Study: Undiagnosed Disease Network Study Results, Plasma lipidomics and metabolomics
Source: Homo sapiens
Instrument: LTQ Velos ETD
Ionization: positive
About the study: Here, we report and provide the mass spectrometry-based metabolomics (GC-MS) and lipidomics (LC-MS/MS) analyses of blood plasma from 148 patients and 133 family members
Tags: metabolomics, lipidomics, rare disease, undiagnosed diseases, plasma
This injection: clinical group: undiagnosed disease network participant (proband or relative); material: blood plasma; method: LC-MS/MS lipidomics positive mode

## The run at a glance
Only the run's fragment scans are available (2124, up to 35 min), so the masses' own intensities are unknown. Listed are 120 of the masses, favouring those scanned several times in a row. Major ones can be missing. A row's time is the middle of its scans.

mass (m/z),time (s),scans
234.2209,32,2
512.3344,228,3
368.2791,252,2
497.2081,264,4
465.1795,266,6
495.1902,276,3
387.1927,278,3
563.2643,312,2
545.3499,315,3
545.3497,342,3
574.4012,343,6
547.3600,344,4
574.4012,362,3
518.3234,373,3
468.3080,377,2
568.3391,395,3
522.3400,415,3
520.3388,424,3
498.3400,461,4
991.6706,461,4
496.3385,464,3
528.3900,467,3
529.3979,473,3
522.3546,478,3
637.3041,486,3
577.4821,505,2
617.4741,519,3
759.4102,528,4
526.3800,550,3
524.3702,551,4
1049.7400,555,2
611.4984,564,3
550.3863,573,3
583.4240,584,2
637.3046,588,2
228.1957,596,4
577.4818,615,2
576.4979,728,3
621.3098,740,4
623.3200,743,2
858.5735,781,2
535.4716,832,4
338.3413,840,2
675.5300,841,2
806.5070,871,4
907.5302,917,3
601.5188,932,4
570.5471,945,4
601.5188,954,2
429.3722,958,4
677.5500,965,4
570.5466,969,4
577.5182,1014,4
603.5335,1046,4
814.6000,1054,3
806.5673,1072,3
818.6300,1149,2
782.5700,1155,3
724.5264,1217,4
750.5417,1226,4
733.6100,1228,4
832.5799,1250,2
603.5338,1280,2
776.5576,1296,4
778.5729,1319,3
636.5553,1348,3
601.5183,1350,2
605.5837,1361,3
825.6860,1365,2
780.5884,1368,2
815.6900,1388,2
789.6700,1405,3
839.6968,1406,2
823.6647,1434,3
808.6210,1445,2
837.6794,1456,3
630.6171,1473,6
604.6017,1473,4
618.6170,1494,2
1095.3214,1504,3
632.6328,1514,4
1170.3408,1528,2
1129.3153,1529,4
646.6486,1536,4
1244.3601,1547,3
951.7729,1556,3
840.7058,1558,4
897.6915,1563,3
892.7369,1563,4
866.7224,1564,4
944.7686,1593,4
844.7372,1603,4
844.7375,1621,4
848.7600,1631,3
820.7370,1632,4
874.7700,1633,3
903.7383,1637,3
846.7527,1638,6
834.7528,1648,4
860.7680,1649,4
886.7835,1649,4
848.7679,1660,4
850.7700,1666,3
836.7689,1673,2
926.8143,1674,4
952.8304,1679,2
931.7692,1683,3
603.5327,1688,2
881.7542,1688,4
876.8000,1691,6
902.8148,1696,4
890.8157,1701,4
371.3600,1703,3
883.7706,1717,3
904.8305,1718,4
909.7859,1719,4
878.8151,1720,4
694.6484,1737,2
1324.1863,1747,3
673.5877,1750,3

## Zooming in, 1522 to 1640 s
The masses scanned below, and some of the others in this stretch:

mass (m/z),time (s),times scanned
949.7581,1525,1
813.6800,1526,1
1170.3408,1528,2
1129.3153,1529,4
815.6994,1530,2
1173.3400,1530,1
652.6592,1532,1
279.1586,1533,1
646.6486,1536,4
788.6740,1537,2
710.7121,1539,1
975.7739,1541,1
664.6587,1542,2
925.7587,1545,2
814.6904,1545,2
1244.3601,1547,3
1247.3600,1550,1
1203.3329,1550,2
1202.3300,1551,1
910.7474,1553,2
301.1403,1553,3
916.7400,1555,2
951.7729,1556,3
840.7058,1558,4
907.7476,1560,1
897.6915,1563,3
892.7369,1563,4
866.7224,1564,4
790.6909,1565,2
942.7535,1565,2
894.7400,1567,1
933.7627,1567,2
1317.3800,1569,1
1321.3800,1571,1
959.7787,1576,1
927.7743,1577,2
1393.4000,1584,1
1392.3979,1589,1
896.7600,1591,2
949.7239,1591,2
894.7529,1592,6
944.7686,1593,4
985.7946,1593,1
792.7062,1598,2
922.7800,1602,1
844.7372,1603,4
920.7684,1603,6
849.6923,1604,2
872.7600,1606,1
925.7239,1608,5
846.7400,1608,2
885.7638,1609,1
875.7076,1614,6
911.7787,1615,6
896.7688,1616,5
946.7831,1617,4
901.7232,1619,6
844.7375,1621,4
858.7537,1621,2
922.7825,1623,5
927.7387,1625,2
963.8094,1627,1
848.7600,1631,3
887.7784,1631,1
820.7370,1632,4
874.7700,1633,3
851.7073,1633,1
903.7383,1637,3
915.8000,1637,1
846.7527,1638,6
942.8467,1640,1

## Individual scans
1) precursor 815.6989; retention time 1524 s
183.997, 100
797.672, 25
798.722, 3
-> Ion formula probably C47H96N2O6P+. This scan alone may not settle the call. Some main peaks are unassigned, so the spectrum may be mixed.

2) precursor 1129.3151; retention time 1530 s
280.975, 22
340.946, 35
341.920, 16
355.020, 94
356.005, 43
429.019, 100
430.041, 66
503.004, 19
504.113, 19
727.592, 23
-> Likely siloxane background ion. This scan alone may not settle the call. Confidence 0.93.

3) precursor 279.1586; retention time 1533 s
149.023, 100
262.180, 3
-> C16H23O4+; most likely C16H22O4 as [M+H]+. No structure assigned. This scan alone may not settle the call. Confidence 0.72.
Assigned peaks:
m/z 149.023 C8H5O3+
Structure candidates for C16H22O4 [M+H]+, most likely first:
Dibutyl phthalate, CCCCOC(=O)c1ccccc1C(=O)OCCCC: 0.25
Diisobutyl phthalate, CC(C)COC(=O)c1ccccc1C(=O)OCC(C)C: 0.07
Octyl hydrogen phthalate, CCCCCCCCOC(=O)c1ccccc1C(=O)O: 0.05
something else: 0.63

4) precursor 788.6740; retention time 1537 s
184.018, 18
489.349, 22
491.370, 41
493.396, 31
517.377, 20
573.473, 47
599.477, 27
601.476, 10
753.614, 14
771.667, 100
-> Ion formula probably C49H90NO6+.

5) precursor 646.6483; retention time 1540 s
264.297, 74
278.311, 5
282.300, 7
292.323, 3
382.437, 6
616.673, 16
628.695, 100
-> Composition C43H84NO2+; not identified further. This scan alone may not settle the call. Some main peaks are unassigned, so the spectrum may be mixed.

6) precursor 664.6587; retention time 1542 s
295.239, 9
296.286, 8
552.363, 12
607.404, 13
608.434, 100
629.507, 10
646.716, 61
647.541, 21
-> Ion formula probably C43H86NO3+. This scan alone may not settle the call. Some main peaks are unassigned, so the spectrum may be mixed.

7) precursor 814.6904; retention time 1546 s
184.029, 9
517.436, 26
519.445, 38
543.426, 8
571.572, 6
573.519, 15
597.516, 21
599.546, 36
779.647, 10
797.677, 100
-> Composition C51H92NO6+; not identified further.

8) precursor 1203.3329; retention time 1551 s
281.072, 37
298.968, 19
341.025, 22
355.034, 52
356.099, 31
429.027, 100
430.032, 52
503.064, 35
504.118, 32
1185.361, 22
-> Likely siloxane background ion. This scan alone may not settle the call. Confidence 0.93.

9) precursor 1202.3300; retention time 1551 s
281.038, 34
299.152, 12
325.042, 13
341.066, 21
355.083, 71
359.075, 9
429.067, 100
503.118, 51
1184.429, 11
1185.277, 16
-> Likely siloxane background ion. This scan alone may not settle the call. Confidence 0.93.

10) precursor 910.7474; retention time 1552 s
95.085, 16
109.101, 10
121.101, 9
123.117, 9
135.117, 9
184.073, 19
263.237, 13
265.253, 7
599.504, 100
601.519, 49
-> Ion formula probably C57H100NO7+.
Assigned peaks:
m/z 601.519 C39H69O4+
m/z 599.504 C39H67O4+
m/z 265.253 C18H33O+
m/z 263.237 C18H31O+
m/z 135.117 C10H15+
m/z 123.117 C9H15+
m/z 121.101 C9H13+
m/z 109.101 C8H13+
m/z 95.085 C7H11+

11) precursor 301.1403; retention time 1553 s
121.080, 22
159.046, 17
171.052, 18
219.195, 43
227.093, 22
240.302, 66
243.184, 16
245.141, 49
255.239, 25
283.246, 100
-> Ion formula probably C16H22NaO4+. This scan alone may not settle the call.

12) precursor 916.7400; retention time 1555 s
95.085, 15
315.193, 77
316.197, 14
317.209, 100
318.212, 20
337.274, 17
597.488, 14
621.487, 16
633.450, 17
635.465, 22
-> Ion formula probably C59H98NO6+.

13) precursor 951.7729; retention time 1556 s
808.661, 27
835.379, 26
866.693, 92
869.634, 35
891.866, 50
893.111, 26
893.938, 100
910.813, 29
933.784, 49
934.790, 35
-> Ion formula probably C59H103N2O7+. Another ion of the same compound would help confirm this.

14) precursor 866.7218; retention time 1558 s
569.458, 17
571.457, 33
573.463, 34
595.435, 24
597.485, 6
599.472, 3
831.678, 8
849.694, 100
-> Ion formula probably C55H96NO6+. Confidence 0.82.
Assigned peaks:
m/z 849.694 C55H93O6+ (NH3 lost)
m/z 597.485 C39H65O4+
m/z 595.435 C38H59O5+
m/z 571.457 C36H61NO4+•
m/z 569.458 C37H61O4+

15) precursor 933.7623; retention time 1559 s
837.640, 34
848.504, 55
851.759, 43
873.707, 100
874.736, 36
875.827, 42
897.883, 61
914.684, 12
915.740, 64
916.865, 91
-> Ion formula probably C59H101N2O6+. Another ion of the same compound would help confirm this.

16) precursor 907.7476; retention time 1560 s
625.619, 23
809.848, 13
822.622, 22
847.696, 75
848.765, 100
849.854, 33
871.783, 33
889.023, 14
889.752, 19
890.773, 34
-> Ion formula probably C57H99N2O6+. Another ion of the same compound would help confirm this.

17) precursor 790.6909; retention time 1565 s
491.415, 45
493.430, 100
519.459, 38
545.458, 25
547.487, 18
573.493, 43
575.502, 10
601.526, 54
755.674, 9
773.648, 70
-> Composition C49H92NO6+; not identified further. This scan alone may not settle the call.

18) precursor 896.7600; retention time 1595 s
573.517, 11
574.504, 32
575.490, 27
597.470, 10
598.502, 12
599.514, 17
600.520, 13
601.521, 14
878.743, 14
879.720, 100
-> Ion formula probably C57H100NO6+. What was isolated is the M+2 isotope of that ion.

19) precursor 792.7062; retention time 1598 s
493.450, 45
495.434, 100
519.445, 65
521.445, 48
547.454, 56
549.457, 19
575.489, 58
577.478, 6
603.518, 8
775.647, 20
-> Composition C49H94NO6+; not identified further.

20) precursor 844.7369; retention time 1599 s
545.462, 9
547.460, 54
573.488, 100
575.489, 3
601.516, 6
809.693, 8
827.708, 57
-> Composition C53H98NO6+; not identified further. Confidence 1.00.
Assigned peaks:
m/z 601.516 C39H69O4+
m/z 573.488 C37H65O4+
m/z 547.460 C34H61NO4+•

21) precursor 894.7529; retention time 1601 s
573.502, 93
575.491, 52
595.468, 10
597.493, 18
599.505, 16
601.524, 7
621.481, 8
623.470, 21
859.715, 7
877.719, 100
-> Composition C57H100NO6+; not identified further. Confidence 0.98. Class: Glycerolipids. This scan alone may not settle the call.
Assigned peaks:
m/z 859.715 C57H95O5+ (H2O + NH3 lost)
m/z 599.505 C39H67O4+
m/z 575.491 C36H65NO4+•
m/z 573.502 C41H65O+

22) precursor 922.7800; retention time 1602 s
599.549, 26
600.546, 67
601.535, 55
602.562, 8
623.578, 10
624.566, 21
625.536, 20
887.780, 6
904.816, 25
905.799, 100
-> Ion formula probably C59H104NO6+. This scan alone may not settle the call. Confidence 0.84.
Assigned peaks:
m/z 623.578 C43H75O2+
m/z 601.535 C43H69O+
m/z 600.546 C40H72O3+•

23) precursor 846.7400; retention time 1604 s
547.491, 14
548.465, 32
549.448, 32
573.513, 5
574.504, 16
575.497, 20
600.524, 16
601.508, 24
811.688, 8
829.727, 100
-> Ion formula probably C53H98NO6+. What was isolated is the M+2 isotope of that ion.

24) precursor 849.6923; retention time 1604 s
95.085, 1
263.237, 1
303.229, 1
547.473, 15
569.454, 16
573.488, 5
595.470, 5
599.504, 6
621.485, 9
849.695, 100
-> Ion formula probably C53H94NaO6+.
Assigned peaks:
m/z 849.695 precursor
m/z 621.485 C39H66NaO4+
m/z 599.504 C39H67O4+
m/z 573.488 C37H65O4+
m/z 547.473 C35H63O4+
m/z 303.229 C18H32NaO2+
m/z 263.237 C18H31O+
m/z 95.085 C7H11+

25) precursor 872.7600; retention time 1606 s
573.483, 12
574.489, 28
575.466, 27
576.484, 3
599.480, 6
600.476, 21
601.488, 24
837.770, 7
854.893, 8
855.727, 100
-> Composition C55H100NO6+; not identified further. What was isolated is the M+2 isotope of that ion. Confidence 0.95.

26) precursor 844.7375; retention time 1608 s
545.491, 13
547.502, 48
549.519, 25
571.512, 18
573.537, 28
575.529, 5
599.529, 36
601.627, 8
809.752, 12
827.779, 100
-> Ion formula probably C53H98NO6+. Some main peaks are unassigned, so the spectrum may be mixed.

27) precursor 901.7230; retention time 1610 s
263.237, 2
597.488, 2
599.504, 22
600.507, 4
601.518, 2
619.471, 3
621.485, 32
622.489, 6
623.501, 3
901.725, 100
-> Ion formula probably C57H98NaO6+.
Assigned peaks:
m/z 901.725 precursor
m/z 599.504 C39H67O4+
m/z 263.237 C18H31O+

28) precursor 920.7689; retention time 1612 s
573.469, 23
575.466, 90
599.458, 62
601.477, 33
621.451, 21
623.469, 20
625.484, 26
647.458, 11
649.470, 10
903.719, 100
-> Ion formula probably C59H102NO6+.

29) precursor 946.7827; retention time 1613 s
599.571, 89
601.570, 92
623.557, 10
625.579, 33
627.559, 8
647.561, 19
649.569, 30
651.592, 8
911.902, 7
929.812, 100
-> Ion formula probably C61H104NO6+.

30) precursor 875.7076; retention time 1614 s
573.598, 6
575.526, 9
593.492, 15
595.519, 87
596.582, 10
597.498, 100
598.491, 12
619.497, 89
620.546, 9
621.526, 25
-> C55H96NaO6+; most likely C55H96O6 as [M+Na]+. No structure assigned. Confidence 0.91. Class: Glycerolipids. This scan alone may not settle the call.
Assigned peaks:
m/z 621.526 C42H69O3+
m/z 598.491 C37H67NaO4+•
m/z 597.498 C41H66NaO+
m/z 575.526 C34H71O6+
m/z 573.598 C40H77O+

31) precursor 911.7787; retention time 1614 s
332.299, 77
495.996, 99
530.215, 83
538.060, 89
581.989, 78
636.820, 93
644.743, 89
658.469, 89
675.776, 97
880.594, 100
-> Ion formula probably C57H103N2O6+. Another ion of the same compound would help confirm this.

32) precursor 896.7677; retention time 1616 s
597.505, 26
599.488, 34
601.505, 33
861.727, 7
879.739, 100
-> Composition C57H102NO6+; not identified further. Confidence 0.97.
Assigned peaks:
m/z 879.739 C57H99O6+ (NH3 lost)
m/z 601.505 C38H67NO4+•
m/z 599.488 C38H65NO4+•

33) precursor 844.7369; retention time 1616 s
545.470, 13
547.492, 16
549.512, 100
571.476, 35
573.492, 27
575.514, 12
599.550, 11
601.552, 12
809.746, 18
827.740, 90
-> Composition C53H98NO6+; not identified further. This scan alone may not settle the call.

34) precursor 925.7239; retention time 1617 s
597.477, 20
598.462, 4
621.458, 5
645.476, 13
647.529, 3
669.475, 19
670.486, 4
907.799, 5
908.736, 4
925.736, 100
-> Composition C59H98NaO6+; not identified further. This scan alone may not settle the call.

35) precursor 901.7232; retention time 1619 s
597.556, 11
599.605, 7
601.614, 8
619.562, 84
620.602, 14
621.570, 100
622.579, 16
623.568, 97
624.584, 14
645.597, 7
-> Composition C57H98NaO6+; not identified further. This scan alone may not settle the call.

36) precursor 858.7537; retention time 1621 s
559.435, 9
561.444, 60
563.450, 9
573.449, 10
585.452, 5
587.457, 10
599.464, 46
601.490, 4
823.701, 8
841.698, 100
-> Ion formula probably C54H100NO6+. Some main peaks are unassigned, so the spectrum may be mixed.

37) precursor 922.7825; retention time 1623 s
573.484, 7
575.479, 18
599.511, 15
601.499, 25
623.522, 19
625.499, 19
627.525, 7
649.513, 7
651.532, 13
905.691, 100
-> Composition C59H104NO6+; not identified further. Some main peaks are unassigned, so the spectrum may be mixed.

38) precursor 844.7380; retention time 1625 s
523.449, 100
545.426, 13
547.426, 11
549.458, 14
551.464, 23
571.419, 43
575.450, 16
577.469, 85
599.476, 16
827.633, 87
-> Ion formula probably C53H98NO6+. Some main peaks are unassigned, so the spectrum may be mixed.

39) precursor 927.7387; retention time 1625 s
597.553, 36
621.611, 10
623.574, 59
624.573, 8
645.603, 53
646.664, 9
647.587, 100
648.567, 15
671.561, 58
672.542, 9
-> Composition C59H100NaO6+; not identified further. Confidence 0.95. Class: Glycerolipids. This scan alone may not settle the call.
Assigned peaks:
m/z 671.561 C43H75O5+
m/z 645.603 C39H81O6+

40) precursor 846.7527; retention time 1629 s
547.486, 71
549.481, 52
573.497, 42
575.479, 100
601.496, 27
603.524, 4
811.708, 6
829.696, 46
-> Composition C53H100NO6+; not identified further. This scan alone may not settle the call. Some main peaks are unassigned, so the spectrum may be mixed.

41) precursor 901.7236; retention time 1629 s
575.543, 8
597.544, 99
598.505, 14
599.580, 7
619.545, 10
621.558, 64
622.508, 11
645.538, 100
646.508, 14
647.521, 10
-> Composition C57H98NaO6+; not identified further. This scan alone may not settle the call. Confidence 0.96.
Assigned peaks:
m/z 619.545 C43H71O2+
m/z 597.544 C37H73O5+

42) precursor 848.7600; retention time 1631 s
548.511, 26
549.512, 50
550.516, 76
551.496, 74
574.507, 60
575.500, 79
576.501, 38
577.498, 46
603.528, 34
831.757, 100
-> Composition C53H100NO6+; not identified further. What was isolated is the M+2 isotope of that ion.

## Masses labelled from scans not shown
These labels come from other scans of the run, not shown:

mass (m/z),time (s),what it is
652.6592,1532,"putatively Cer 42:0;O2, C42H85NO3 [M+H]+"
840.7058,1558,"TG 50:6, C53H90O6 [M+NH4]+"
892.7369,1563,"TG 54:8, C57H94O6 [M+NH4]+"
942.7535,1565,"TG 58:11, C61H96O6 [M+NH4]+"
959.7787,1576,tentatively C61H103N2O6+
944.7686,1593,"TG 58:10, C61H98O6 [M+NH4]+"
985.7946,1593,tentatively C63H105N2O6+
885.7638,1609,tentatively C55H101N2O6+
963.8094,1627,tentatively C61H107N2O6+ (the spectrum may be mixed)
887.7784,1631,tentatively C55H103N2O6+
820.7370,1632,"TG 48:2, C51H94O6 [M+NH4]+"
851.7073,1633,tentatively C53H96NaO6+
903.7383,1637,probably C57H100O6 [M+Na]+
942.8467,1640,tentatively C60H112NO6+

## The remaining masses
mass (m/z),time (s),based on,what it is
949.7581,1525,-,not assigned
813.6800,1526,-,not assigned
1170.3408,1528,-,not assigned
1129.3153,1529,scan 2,probably a siloxane background ion
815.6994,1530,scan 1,tentatively C47H96N2O6P+ (the spectrum may be mixed)
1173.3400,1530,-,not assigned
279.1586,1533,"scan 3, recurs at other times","probably C16H22O4 [M+H]+ (perhaps background, or a peak's tail)"
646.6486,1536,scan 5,probably C43H84NO2+ (the spectrum may be mixed)
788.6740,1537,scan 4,tentatively C49H90NO6+
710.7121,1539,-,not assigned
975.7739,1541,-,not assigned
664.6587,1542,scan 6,tentatively C43H86NO3+ (the spectrum may be mixed)
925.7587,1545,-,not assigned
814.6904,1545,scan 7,probably C51H92NO6+
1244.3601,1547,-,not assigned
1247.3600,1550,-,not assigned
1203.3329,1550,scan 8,probably a siloxane background ion
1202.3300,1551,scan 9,probably a siloxane background ion
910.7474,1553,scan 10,tentatively C57H100NO7+
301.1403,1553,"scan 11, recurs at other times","tentatively C16H22NaO4+ (perhaps background, or a peak's tail)"
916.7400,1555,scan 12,tentatively C59H98NO6+
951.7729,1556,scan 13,tentatively C59H103N2O7+
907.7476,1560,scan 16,tentatively C57H99N2O6+
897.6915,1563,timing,probably [M+Na]+ of the molecule that gives 892.7369 (TG 54:8)
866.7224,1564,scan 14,tentatively C55H96NO6+
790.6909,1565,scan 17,probably C49H92NO6+
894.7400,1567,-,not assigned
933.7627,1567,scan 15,tentatively C59H101N2O6+
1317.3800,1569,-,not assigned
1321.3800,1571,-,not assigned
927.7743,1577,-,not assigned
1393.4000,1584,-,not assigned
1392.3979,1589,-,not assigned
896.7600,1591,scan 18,perhaps an isotope peak of C57H100NO6+
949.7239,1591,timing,probably [M+Na]+ of the molecule that gives 944.7686 (TG 58:10)
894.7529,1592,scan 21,probably C57H100NO6+
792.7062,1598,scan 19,probably C49H94NO6+
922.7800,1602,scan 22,tentatively C59H104NO6+
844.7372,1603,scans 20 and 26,C53H98NO6+
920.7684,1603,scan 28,tentatively C59H102NO6+
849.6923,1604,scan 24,tentatively C53H94NaO6+
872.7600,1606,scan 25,perhaps an isotope peak of C55H100NO6+
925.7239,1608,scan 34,probably C59H98NaO6+
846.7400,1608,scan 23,perhaps an isotope peak of C53H98NO6+
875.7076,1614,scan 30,probably C55H96O6 [M+Na]+
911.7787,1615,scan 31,tentatively C57H103N2O6+
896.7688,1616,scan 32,C57H102NO6+
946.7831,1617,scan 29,tentatively C61H104NO6+
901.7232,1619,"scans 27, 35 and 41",tentatively C57H98NaO6+
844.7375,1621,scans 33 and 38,probably C53H98NO6+
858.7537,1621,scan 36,tentatively C54H100NO6+ (the spectrum may be mixed)
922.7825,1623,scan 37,probably C59H104NO6+ (the spectrum may be mixed)
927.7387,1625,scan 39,probably C59H100NaO6+
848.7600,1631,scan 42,perhaps an isotope peak of C53H100NO6+
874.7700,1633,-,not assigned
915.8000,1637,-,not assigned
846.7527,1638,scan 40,probably C53H100NO6+ (the spectrum may be mixed)

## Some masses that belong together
- At 1563 s, 2 masses probably come from one molecule, TG 54:8 (C57H94O6): 892.7369 [M+NH4]+ and 897.6915 [M+Na]+.
- At 1593 s, 2 masses probably come from one molecule, TG 58:10 (C61H98O6): 944.7686 [M+NH4]+ and 949.7239 [M+Na]+.